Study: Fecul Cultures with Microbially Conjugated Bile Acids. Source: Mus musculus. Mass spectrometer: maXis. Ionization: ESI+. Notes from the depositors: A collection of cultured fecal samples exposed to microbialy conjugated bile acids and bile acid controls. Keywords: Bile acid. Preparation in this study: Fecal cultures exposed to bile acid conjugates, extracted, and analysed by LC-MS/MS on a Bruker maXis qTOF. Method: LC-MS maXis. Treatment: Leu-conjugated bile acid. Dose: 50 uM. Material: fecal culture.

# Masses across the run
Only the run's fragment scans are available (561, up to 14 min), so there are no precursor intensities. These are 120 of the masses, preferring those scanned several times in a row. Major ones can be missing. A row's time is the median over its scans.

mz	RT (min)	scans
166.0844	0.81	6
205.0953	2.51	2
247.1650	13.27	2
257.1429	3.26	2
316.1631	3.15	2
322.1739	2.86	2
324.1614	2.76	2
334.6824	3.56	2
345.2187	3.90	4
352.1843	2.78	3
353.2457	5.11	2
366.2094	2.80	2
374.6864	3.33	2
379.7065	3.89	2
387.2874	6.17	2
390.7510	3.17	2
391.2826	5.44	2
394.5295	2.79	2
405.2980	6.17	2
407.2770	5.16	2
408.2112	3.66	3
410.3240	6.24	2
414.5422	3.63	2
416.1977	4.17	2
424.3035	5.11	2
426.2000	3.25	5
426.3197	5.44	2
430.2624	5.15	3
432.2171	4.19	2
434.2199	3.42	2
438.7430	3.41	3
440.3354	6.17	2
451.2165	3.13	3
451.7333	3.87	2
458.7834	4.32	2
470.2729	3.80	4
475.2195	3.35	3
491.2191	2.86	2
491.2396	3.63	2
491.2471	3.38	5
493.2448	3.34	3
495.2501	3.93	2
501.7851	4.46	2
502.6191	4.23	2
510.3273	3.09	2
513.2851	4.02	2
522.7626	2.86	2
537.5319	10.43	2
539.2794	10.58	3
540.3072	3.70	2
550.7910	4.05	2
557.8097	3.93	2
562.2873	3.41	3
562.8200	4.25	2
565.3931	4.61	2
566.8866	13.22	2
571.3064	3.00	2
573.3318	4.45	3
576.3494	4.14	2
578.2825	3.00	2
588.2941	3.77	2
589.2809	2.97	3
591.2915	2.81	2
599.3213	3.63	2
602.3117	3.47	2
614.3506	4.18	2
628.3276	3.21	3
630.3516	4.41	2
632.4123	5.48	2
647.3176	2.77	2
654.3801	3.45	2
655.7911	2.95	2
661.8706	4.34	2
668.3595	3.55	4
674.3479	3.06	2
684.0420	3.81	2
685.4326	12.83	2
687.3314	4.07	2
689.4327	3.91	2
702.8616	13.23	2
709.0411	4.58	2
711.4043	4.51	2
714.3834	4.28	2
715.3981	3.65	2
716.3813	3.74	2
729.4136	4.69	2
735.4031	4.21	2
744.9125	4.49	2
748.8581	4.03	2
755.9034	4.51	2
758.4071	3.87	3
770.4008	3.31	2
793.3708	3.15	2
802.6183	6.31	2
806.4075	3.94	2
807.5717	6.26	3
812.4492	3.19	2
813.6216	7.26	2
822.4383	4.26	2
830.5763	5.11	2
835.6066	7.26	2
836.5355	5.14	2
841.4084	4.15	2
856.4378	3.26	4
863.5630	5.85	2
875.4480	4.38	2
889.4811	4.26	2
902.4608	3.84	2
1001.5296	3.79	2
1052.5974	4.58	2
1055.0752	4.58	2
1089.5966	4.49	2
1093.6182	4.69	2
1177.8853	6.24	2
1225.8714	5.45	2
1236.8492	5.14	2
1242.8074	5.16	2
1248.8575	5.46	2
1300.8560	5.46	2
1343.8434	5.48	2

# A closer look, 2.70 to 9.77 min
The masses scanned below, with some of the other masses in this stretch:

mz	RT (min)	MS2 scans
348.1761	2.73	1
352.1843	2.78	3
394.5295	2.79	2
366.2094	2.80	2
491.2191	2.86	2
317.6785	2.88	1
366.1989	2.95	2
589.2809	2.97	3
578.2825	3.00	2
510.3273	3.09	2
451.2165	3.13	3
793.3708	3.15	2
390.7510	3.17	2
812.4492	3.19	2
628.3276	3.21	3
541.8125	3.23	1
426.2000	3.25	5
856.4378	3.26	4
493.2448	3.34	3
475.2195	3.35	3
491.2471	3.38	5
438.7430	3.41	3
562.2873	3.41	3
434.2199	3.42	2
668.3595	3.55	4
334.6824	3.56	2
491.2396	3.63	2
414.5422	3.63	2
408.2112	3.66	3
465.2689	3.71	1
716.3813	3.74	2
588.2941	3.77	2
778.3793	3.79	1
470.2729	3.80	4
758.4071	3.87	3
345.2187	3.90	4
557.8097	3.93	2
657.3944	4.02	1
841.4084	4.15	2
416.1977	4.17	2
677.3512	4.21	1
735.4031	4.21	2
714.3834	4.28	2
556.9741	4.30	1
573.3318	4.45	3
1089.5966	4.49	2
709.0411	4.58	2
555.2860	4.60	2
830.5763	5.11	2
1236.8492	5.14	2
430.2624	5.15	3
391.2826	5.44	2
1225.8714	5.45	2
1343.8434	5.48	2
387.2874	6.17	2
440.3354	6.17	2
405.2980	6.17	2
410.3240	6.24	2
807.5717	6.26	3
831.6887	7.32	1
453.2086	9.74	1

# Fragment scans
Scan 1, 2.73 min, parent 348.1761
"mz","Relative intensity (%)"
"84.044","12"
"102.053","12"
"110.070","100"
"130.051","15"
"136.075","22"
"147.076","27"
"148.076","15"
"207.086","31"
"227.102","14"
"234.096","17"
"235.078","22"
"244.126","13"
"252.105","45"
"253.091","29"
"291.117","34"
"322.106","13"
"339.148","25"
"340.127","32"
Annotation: Fragments with one fitting formula: 102.053 C4H8NO2+, 84.044 C4H6NO+.

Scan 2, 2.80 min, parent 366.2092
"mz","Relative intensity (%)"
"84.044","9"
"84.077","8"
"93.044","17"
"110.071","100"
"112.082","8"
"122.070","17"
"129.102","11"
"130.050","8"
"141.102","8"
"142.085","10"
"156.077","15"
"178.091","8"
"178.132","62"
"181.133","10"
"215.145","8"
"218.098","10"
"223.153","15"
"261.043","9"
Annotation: Fragments with one fitting formula: 141.102 C7H13N2O+, 129.102 C6H13N2O+, 84.044 C4H6NO+.

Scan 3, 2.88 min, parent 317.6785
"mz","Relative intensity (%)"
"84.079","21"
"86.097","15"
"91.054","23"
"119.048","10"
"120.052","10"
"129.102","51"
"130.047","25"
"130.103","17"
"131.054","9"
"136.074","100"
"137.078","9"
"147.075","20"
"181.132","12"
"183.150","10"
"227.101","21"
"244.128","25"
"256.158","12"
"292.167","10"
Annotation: Fragments with one fitting formula: 91.054 C7H7+, 86.097 C5H12N+. Often a marker: 91.054 (benzyl or tropylium), 86.097 (leucine or isoleucine immonium); isomers are possible.

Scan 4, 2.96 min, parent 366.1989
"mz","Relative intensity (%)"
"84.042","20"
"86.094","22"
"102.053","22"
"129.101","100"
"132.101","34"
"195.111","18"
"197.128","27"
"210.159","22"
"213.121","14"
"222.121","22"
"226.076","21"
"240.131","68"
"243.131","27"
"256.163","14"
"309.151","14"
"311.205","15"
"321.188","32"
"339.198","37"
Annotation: Best ion formula, uncertain: C18H28N3O5+. This spectrum alone may not be enough to confirm it. Confidence 0.55.
Possible structures for C18H27N3O5 [M+H]+ (probability): Leu-Ser-Phe, CC(C)CC(N)C(=O)NC(CO)C(=O)NC(Cc1ccccc1)C(=O)O 0.14; Ile-Ser-Phe, CCC(C)C(N)C(=O)NC(CO)C(=O)NC(Cc1ccccc1)C(=O)O 0.05; other 0.81
Peak assignments: m/z 256.163 C12H22N3O3+; m/z 243.131 C11H19N2O4+; m/z 240.131 C11H18N3O3+; m/z 222.121 C11H16N3O2+; m/z 213.121 C10H17N2O3+; m/z 210.159 C11H20N3O+; m/z 197.128 C10H17N2O2+; m/z 195.111 C10H15N2O2+; m/z 132.101 C6H14NO2+; m/z 129.101 C6H13N2O+; m/z 102.053 C4H8NO2+; m/z 86.094 C5H12N+

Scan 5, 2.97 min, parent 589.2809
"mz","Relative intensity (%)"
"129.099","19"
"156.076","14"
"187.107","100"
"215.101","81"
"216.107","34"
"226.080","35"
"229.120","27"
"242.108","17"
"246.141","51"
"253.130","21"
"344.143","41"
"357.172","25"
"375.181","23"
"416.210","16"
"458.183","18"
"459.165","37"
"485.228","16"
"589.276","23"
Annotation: C24H41N6O11+; most likely C24H40N6O11 as [M+H]+. No structure assigned. A better scan would help confirm this. Confidence 0.89.
Possible structures for C24H40N6O11 [M+H]+ (probability): CC(C)CC(NC(=O)C(CC(N)=O)NC(=O)C(CCC(=O)O)NC(=O)C(NC(=O)C(N)CC(=O)O)C(C)C)C(=O)O (in silico) 0.06; CCC(C)C(NC(=O)C(CC(N)=O)NC(=O)C(CCC(=O)O)NC(=O)C(NC(=O)C(N)CC(=O)O)C(C)C)C(=O)O (in silico) 0.04; other 0.90
Peak assignments: m/z 589.276 precursor; m/z 459.165 C18H27N4O10+; m/z 458.183 C18H28N5O9+; m/z 344.143 C14H22N3O7+; m/z 242.108 C5H16N5O6+; m/z 229.120 C15H17O2+; m/z 226.080 C9H12N3O4+; m/z 187.107 C8H15N2O3+; m/z 156.076 C6H10N3O2+

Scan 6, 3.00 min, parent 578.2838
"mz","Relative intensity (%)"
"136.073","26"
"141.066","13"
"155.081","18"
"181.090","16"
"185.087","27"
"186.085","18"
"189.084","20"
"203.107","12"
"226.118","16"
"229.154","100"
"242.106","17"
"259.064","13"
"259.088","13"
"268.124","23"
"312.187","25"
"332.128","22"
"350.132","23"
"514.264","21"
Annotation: Precursor loses CH2O2 + H2O to 514.264.

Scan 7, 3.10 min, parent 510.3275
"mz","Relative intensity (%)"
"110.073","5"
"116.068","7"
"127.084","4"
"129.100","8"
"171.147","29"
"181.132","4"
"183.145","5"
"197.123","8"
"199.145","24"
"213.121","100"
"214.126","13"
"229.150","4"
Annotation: Likely CC(C)C(N)C(=O)NC(C(=O)NC(C(=O)N1CCCC1C(=O)N1CCCC1C(=O)O)C(C)C)C(C)C or a close isomer (C25H43N5O6, [M+H]+). Confidence 0.74. Likely class: Polypeptides.
Peak assignments: m/z 213.121 C10H17N2O3+; m/z 197.123 C5H17N4O4+; m/z 181.132 C10H17N2O+; m/z 171.147 C9H19N2O+

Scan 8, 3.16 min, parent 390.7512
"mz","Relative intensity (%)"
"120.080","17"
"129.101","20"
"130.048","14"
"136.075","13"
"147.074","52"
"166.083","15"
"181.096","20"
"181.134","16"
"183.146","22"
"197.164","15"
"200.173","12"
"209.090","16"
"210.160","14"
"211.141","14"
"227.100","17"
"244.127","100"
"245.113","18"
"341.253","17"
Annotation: Fragments with one fitting formula: 147.074 C5H11N2O3+, 120.080 C8H10N+. Often a marker: 120.080 (phenylalanine immonium); isomers are possible.

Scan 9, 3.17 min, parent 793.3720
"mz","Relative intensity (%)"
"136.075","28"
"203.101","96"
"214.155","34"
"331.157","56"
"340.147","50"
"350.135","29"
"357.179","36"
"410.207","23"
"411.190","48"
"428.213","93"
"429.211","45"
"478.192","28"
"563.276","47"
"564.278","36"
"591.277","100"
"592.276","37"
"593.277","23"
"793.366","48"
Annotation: Best ion formula, uncertain: C35H53N8O13+. Confidence 0.69.
Peak assignments: m/z 793.366 precursor; m/z 592.276 C24H42N5O12+; m/z 136.075 C8H10NO+

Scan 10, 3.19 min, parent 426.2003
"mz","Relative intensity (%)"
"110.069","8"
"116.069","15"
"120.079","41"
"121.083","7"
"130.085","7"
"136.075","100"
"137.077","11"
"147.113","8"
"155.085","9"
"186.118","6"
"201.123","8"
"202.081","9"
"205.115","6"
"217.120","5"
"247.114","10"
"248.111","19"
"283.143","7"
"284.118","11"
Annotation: Best ion formula, uncertain: C23H28N3O5+. Confidence 0.54.
Peak assignments: m/z 283.143 C17H19N2O2+; m/z 217.120 C14H17O2+; m/z 202.081 C7H12N3O4+; m/z 201.123 C9H17N2O3+; m/z 155.085 C12H11+; m/z 136.075 C8H10NO+; m/z 130.085 C6H12NO2+; m/z 120.079 C8H10N+; m/z 116.069 C5H10NO2+; m/z 110.069 C5H8N3+

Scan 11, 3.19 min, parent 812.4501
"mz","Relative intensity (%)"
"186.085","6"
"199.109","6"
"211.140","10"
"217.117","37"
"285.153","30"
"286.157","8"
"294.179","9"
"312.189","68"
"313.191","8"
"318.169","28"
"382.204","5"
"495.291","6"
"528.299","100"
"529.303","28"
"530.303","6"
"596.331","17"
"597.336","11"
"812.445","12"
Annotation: C36H62N9O12+; most likely C36H61N9O12 as [M+H]+. No structure assigned. Confidence 0.79.
Peak assignments: m/z 812.445 precursor; m/z 294.179 C15H24N3O3+; m/z 186.085 C7H12N3O3+

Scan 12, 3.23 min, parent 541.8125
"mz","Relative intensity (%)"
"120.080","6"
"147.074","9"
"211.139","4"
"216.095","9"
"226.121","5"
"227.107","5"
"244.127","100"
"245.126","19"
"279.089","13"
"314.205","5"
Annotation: Fragments with one fitting formula: 147.074 C5H11N2O3+, 120.080 C8H10N+.

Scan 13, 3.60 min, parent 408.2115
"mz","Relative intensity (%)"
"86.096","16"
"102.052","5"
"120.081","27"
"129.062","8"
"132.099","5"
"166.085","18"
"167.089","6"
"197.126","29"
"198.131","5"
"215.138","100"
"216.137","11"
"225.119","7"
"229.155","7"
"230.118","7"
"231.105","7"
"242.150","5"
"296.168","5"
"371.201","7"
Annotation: [M+H]+ of C20H29N3O6; a weak lead is Glu-Ile-Phe, CCC(C)C(NC(=O)C(N)CCC(=O)O)C(=O)NC(Cc1ccccc1)C(=O)O or something close to it. Confidence 0.52. Likely class: Polypeptides.
Peak assignments: m/z 216.137 C14H18NO+; m/z 215.138 C10H19N2O3+; m/z 197.126 C10H17N2O2+; m/z 166.085 C9H12NO2+; m/z 132.099 C6H14NO2+; m/z 120.081 C8H10N+; m/z 86.096 C5H12N+

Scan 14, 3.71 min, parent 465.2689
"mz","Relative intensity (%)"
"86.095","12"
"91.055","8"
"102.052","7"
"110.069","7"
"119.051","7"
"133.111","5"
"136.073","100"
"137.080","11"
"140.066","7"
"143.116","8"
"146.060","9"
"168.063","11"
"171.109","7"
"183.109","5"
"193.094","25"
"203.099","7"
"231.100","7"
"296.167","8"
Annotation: Best ion formula, uncertain: C23H37N4O6+. Confidence 0.56.
Peak assignments: m/z 231.100 C14H15O3+; m/z 183.109 C4H15N4O4+; m/z 168.063 C8H10NO3+; m/z 146.060 C9H8NO+; m/z 143.116 C7H15N2O+; m/z 91.055 C7H7+; m/z 86.095 C5H12N+

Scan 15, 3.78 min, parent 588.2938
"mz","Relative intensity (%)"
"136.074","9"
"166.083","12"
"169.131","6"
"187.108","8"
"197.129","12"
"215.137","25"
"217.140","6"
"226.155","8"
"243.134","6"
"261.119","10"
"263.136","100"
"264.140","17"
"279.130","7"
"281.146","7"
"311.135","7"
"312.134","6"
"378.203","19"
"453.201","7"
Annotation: Best ion formula, uncertain: C24H42N7O10+. This spectrum alone may not be enough to confirm it. Confidence 0.58.
Peak assignments: m/z 311.135 C18H19N2O3+; m/z 263.136 C14H19N2O3+; m/z 226.155 C16H20N+; m/z 215.137 C10H19N2O3+; m/z 197.129 C10H17N2O2+; m/z 187.108 C8H15N2O3+; m/z 169.131 C9H17N2O+; m/z 136.074 C8H10NO+

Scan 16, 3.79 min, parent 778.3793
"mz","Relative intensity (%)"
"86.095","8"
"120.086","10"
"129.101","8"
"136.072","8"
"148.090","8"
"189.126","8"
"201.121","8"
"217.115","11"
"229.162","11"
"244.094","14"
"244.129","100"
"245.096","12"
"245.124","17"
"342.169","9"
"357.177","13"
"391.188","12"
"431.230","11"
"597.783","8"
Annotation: Best ion formula, uncertain: C44H52N5O8+. Confidence 0.52.
Peak assignments: m/z 244.094 C14H14NO3+; m/z 201.121 C9H17N2O3+; m/z 189.126 C13H17O+; m/z 129.101 C6H13N2O+; m/z 86.095 C5H12N+

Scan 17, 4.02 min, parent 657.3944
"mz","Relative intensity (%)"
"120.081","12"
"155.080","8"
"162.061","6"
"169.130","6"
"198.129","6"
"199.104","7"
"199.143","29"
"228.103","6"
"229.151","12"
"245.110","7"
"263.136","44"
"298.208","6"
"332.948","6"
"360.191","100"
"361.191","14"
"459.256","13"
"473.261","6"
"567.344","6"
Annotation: Best ion formula, uncertain: C34H53N6O7+. Confidence 0.77.
Possible structures for C34H52N6O7 [M+H]+ (probability): CC(C)C(N)C(=O)NC(C(=O)NC(C(=O)N1CCCC1C(=O)N1CCCC1C(=O)NC(Cc1ccccc1)C(=O)O)C(C)C)C(C)C 0.34; other 0.66
Peak assignments: m/z 263.136 C14H19N2O3+; m/z 199.143 C10H19N2O2+; m/z 199.104 C4H15N4O5+; m/z 155.080 C7H11N2O2+

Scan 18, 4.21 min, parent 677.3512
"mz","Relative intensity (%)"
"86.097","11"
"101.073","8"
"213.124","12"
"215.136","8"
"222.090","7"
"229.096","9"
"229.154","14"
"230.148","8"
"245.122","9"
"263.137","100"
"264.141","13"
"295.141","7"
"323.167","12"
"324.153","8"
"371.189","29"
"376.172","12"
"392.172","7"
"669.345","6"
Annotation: Fragments with one fitting formula: 86.097 C5H12N+.

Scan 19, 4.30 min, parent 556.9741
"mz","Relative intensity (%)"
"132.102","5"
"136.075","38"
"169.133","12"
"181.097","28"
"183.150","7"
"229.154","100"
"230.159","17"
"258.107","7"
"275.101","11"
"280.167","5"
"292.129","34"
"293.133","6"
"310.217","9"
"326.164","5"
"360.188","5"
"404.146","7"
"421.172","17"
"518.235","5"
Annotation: Fragments with one fitting formula: 136.075 C8H10NO+, 132.102 C6H14NO2+. Often a marker: 136.075 (tyrosine immonium); isomers are possible.

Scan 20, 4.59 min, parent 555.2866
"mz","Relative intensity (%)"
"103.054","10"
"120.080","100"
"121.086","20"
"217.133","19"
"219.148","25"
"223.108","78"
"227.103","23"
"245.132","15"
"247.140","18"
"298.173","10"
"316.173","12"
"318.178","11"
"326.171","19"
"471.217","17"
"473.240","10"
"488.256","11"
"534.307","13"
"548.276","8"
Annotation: Fragments with one fitting formula: 120.080 C8H10N+, 103.054 C8H7+. Often a marker: 120.080 (phenylalanine immonium); isomers are possible.

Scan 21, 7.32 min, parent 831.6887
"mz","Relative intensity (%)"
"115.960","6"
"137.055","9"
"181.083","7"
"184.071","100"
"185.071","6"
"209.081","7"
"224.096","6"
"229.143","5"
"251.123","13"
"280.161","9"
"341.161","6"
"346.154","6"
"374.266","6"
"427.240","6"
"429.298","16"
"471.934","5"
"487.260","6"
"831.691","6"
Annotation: Best ion formula, uncertain: C47H96N2O7P+. Confidence 0.59.
Peak assignments: m/z 831.691 precursor; m/z 374.266 C23H36NO3+; m/z 184.071 C5H15NO4P+; m/z 137.055 C3H9N2O4+

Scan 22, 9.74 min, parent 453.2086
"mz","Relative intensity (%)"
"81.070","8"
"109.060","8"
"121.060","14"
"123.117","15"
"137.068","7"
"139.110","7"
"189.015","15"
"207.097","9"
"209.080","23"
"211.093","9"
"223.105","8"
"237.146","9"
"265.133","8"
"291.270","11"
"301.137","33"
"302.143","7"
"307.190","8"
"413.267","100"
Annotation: Fragments with one fitting formula: 123.117 C9H15+, 81.070 C6H9+.

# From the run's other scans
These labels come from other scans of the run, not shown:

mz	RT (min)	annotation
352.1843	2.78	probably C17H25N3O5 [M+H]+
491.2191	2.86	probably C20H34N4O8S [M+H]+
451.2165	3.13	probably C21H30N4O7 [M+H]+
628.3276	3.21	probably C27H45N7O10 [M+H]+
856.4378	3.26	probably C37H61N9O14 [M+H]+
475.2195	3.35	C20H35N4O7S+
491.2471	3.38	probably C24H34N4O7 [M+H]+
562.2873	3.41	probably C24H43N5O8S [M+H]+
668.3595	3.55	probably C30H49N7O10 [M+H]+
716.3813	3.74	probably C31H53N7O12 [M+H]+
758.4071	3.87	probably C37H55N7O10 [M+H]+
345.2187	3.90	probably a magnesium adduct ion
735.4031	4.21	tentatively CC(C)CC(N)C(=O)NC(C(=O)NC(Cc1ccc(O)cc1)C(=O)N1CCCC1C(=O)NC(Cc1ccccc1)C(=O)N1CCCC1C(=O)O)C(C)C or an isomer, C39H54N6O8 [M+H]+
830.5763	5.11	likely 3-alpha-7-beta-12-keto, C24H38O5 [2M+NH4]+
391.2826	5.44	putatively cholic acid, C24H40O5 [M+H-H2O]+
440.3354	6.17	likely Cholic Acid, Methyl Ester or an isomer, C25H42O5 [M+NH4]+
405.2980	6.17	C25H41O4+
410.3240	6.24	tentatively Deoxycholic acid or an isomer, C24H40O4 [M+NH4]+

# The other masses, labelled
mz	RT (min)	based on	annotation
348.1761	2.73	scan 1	unlabelled
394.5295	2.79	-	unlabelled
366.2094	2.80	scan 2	unlabelled
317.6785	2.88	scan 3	unlabelled
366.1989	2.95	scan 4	tentatively C18H28N3O5+
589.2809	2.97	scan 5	probably C24H40N6O11 [M+H]+
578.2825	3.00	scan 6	unlabelled
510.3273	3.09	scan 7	likely CC(C)C(N)C(=O)NC(C(=O)NC(C(=O)N1CCCC1C(=O)N1CCCC1C(=O)O)C(C)C)C(C)C or an isomer, C25H43N5O6 [M+H]+
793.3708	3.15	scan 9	tentatively C35H53N8O13+
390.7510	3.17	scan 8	unlabelled
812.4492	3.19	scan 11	probably C36H61N9O12 [M+H]+
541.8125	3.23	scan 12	unlabelled
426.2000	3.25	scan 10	tentatively C23H28N3O5+
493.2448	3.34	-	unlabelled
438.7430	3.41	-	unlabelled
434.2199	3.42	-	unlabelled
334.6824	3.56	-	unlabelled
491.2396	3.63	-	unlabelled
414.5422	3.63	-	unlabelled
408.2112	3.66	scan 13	tentatively Glu-Ile-Phe or an isomer, C20H29N3O6 [M+H]+
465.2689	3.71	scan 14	tentatively C23H37N4O6+
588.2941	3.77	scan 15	tentatively C24H42N7O10+
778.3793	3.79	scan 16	tentatively C44H52N5O8+
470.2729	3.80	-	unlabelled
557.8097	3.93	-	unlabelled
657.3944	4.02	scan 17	tentatively C34H53N6O7+
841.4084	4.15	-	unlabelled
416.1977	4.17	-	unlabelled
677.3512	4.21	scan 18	unlabelled
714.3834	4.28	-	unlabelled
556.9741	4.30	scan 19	unlabelled
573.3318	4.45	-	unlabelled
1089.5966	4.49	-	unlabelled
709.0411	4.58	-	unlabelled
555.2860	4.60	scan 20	unlabelled
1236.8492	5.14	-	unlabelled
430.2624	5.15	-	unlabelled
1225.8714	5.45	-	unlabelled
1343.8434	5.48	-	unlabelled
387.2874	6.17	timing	probably [M+H-2H2O]+ of the molecule that gives 440.3354 (likely Cholic Acid, Methyl Ester or an isomer)
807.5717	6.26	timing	probably [2M+Na]+ of the molecule that gives 410.3240 (tentatively Deoxycholic acid or an isomer)
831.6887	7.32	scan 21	tentatively C47H96N2O7P+
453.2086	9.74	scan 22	unlabelled

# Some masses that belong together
- At 6.17 min, 2 masses probably come from one molecule, likely Cholic Acid, Methyl Ester or an isomer (C25H42O5): 440.3354 [M+NH4]+ and 387.2874 [M+H-2H2O]+.
- At 6.24 min, 2 masses probably come from one molecule, tentatively Deoxycholic acid or an isomer (C24H40O4): 410.3240 [M+NH4]+ and 807.5717 [2M+Na]+.